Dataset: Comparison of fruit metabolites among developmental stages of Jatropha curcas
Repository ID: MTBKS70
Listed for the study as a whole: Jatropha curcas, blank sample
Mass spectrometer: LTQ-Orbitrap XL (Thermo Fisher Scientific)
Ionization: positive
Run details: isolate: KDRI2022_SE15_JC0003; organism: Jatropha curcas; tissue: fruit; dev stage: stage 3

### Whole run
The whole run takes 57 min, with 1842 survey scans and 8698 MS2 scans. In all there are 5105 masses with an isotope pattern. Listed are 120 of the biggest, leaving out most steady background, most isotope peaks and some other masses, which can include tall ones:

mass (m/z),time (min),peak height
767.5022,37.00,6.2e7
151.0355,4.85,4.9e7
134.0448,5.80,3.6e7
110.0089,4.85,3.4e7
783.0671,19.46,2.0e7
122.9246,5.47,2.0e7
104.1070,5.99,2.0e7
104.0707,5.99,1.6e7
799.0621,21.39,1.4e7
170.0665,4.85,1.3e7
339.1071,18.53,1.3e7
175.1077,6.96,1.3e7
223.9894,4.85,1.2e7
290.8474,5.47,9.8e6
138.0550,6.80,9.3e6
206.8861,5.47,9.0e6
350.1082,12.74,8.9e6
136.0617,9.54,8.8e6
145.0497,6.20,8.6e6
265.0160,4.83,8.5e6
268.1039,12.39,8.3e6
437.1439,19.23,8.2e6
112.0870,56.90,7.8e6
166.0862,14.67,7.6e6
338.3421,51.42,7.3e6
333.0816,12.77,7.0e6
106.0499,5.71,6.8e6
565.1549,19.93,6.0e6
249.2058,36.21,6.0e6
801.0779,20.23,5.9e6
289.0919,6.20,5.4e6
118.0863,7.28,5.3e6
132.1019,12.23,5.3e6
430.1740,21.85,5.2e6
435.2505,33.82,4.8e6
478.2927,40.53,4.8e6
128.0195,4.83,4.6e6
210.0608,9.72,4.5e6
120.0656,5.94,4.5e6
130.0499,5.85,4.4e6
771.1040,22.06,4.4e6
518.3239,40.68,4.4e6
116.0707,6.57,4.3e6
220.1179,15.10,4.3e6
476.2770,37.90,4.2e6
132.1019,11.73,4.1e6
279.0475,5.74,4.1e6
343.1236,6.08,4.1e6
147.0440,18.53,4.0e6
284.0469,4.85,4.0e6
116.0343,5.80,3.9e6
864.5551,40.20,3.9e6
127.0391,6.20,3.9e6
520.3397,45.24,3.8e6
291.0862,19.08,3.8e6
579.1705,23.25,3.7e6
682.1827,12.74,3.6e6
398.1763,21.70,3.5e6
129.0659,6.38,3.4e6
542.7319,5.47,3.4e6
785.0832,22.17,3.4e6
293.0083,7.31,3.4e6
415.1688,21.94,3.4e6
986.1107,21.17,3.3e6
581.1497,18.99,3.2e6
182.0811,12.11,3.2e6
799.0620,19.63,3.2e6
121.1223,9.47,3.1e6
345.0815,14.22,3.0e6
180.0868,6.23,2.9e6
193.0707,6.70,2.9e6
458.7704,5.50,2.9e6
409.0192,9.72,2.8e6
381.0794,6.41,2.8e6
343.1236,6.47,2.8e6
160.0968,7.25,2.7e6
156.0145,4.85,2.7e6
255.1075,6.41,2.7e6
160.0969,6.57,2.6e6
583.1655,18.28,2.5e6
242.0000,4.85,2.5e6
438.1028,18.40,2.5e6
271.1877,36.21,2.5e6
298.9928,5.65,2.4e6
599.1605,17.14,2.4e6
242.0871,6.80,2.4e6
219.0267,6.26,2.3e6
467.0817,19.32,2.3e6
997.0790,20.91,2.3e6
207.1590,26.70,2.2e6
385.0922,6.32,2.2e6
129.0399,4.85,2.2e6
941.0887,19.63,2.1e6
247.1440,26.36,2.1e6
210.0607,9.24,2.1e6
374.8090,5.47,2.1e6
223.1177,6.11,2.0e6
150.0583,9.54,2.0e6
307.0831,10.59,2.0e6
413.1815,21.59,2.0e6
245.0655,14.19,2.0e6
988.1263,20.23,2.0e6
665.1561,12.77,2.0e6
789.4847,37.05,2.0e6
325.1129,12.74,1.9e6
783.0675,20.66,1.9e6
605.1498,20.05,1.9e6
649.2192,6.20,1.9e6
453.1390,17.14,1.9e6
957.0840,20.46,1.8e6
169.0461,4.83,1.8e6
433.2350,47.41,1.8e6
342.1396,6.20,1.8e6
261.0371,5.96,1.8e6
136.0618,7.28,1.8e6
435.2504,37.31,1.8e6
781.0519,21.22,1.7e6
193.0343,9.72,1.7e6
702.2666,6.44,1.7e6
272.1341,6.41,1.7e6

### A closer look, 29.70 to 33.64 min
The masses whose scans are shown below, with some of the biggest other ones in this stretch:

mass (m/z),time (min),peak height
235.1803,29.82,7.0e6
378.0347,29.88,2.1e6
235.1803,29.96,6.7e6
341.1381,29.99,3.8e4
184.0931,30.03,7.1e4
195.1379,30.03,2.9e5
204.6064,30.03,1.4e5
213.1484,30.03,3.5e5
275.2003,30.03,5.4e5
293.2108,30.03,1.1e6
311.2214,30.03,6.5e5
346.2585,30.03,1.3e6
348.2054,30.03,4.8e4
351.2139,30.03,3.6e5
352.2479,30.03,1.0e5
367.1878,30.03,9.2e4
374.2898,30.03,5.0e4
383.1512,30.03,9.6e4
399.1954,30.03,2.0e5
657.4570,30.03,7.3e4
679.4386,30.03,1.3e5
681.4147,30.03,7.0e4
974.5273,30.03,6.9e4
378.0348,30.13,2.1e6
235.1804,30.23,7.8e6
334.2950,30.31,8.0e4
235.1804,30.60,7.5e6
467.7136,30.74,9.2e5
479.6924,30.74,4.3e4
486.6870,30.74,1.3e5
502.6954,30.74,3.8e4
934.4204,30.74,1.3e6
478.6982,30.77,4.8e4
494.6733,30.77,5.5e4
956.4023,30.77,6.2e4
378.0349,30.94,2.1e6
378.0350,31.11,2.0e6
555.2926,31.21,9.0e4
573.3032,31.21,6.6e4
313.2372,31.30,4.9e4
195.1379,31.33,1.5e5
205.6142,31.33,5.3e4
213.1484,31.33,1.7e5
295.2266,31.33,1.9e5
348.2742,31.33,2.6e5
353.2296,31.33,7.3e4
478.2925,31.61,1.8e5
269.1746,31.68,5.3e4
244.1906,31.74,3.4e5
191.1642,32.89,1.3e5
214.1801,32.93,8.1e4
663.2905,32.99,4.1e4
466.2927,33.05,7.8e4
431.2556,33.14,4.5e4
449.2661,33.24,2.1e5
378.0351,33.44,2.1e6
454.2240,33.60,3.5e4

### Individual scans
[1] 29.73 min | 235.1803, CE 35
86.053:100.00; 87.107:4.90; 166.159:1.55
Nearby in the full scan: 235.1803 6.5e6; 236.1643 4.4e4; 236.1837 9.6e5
Ion formula probably C14H23N2O+. This scan alone may not settle the call. Some main peaks are unassigned, so the spectrum may be mixed.

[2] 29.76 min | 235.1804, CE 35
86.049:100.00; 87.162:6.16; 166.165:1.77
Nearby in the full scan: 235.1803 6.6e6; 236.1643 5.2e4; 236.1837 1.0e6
Ion formula probably C14H23N2O+. This scan alone may not settle the call.

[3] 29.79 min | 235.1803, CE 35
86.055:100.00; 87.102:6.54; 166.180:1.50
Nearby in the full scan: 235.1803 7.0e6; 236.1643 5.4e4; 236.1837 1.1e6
Ion formula probably C14H23N2O+. This scan alone may not settle the call. Some main peaks are unassigned, so the spectrum may be mixed.

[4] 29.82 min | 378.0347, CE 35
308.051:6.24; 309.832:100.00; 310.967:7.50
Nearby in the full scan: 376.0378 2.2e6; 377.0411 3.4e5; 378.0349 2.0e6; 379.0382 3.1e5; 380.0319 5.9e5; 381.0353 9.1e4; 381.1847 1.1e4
Likely inorganic or metal-containing ion. This scan alone may not settle the call.

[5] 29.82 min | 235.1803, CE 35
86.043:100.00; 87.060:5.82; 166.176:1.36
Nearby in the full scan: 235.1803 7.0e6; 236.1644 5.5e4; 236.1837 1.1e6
Ion formula probably C14H23N2O+. This scan alone may not settle the call. Some main peaks are unassigned, so the spectrum may be mixed.

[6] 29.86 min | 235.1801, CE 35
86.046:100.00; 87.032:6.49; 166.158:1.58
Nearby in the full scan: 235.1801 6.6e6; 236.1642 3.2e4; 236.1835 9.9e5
Ion formula probably C14H23N2O+. This scan alone may not settle the call.

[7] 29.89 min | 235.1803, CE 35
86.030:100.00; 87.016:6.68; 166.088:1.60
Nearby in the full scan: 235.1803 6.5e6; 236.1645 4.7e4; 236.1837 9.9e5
Ion formula probably C14H23N2O+. This scan alone may not settle the call. Some main peaks are unassigned, so the spectrum may be mixed.

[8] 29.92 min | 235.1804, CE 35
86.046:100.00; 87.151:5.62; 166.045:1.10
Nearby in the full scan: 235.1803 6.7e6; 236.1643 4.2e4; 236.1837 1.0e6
Ion formula probably C14H23N2O+. This scan alone may not settle the call.

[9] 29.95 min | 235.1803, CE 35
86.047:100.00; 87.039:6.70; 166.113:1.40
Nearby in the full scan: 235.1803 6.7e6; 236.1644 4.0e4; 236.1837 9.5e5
Ion formula probably C14H23N2O+. This scan alone may not settle the call.

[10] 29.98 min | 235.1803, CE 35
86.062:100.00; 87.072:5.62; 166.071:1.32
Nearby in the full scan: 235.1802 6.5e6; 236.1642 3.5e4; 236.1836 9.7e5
Ion formula probably C14H23N2O+. This scan alone may not settle the call. Some main peaks are unassigned, so the spectrum may be mixed.

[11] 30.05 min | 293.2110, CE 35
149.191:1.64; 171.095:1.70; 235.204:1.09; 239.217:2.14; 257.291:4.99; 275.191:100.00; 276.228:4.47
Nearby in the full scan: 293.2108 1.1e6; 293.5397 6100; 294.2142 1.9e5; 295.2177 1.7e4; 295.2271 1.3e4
The ion is C18H29O3+. This scan alone may not settle the call. Some main peaks are unassigned, so the spectrum may be mixed.

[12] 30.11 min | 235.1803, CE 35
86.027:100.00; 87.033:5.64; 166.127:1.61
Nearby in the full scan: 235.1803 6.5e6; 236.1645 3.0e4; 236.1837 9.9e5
Ion formula probably C14H23N2O+. Some main peaks are unassigned, so the spectrum may be mixed.

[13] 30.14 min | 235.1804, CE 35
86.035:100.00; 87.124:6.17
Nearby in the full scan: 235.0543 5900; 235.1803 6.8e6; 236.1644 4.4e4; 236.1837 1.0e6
Ion formula probably C14H23N2O+. Some main peaks are unassigned, so the spectrum may be mixed.

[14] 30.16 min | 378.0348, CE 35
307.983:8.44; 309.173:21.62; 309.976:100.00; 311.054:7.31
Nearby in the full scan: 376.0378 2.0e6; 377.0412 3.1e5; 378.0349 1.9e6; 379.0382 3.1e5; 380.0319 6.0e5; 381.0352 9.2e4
Likely inorganic or metal-containing ion.

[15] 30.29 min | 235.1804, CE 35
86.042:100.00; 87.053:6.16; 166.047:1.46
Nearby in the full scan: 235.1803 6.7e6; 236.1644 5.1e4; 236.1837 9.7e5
Ion formula probably C14H23N2O+. Some main peaks are unassigned, so the spectrum may be mixed.

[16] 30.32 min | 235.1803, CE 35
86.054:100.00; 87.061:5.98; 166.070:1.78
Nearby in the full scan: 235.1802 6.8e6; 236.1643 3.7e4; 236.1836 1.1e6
Ion formula probably C14H23N2O+. Some main peaks are unassigned, so the spectrum may be mixed.

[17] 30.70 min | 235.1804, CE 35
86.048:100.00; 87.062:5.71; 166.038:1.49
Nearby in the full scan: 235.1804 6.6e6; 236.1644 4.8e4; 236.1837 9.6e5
Ion formula probably C14H23N2O+.

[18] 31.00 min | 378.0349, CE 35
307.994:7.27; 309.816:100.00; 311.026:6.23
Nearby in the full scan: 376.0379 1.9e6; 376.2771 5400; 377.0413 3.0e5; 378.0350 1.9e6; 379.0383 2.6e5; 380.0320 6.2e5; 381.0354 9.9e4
Likely inorganic or metal-containing ion. This scan alone may not settle the call.

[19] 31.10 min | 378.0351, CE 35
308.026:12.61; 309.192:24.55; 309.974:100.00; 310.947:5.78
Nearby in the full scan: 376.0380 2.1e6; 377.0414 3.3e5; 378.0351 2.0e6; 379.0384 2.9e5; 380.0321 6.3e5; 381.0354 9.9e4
Likely inorganic or metal-containing ion.

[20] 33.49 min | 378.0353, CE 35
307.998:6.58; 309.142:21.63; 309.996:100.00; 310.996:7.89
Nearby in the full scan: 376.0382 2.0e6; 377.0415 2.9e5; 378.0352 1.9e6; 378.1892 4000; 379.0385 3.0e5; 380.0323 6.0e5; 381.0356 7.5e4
Likely inorganic or metal-containing ion. This scan alone may not settle the call.

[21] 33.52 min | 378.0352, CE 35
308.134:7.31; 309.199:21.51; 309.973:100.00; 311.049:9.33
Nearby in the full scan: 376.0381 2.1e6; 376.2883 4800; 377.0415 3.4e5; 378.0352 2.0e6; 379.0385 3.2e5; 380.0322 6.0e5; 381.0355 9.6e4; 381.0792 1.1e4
Likely inorganic or metal-containing ion. This scan alone may not settle the call.

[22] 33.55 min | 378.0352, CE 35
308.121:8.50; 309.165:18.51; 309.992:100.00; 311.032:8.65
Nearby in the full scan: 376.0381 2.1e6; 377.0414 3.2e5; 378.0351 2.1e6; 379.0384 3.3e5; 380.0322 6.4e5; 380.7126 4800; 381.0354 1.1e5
Likely inorganic or metal-containing ion. This scan alone may not settle the call.

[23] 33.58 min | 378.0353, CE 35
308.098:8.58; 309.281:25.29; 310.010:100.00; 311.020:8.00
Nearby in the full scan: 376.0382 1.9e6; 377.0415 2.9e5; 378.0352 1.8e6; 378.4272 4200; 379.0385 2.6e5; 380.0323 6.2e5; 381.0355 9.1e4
Likely inorganic or metal-containing ion. This scan alone may not settle the call.

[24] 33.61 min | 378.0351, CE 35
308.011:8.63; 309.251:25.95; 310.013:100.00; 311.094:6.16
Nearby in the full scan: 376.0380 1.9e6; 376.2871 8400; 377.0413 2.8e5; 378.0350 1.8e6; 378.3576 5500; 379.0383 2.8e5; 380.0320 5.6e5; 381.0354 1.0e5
Likely inorganic or metal-containing ion. This scan alone may not settle the call.

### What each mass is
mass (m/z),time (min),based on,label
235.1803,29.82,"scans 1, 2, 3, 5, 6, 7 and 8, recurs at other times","tentatively C14H23N2O+ (the spectrum may be mixed) (perhaps background, or a peak's tail)"
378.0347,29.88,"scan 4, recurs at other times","probably an inorganic or metal-containing ion (perhaps background, or a peak's tail)"
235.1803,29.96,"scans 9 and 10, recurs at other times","tentatively C14H23N2O+ (perhaps background, or a peak's tail)"
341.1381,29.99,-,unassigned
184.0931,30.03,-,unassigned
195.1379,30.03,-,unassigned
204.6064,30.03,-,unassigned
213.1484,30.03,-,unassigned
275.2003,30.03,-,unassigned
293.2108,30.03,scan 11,probably C18H29O3+ (the spectrum may be mixed)
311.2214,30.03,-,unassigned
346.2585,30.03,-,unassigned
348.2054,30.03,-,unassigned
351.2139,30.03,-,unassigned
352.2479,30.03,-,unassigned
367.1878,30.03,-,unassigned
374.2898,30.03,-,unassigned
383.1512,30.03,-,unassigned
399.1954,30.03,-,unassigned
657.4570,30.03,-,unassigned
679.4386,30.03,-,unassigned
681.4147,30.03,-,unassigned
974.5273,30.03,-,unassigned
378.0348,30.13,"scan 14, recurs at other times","probably an inorganic or metal-containing ion (perhaps background, or a peak's tail)"
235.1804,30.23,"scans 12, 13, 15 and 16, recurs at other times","tentatively C14H23N2O+ (the spectrum may be mixed) (perhaps background, or a peak's tail)"
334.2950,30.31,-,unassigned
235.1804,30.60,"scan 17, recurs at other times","tentatively C14H23N2O+ (perhaps background, or a peak's tail)"
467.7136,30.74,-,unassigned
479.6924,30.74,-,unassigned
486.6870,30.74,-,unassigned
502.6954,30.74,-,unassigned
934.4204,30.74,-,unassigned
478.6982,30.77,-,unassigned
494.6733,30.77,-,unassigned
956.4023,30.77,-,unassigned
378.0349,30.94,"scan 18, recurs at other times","probably an inorganic or metal-containing ion (perhaps background, or a peak's tail)"
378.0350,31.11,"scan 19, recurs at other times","probably an inorganic or metal-containing ion (perhaps background, or a peak's tail)"
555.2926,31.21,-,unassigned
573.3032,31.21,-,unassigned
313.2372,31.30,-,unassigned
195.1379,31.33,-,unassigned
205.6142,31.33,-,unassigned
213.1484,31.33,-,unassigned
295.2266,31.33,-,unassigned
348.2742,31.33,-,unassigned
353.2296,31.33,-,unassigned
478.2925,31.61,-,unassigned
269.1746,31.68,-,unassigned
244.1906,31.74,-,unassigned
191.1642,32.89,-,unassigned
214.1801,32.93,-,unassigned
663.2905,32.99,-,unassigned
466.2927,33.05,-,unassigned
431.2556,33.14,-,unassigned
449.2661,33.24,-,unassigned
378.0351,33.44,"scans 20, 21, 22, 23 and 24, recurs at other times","probably an inorganic or metal-containing ion (perhaps background, or a peak's tail)"
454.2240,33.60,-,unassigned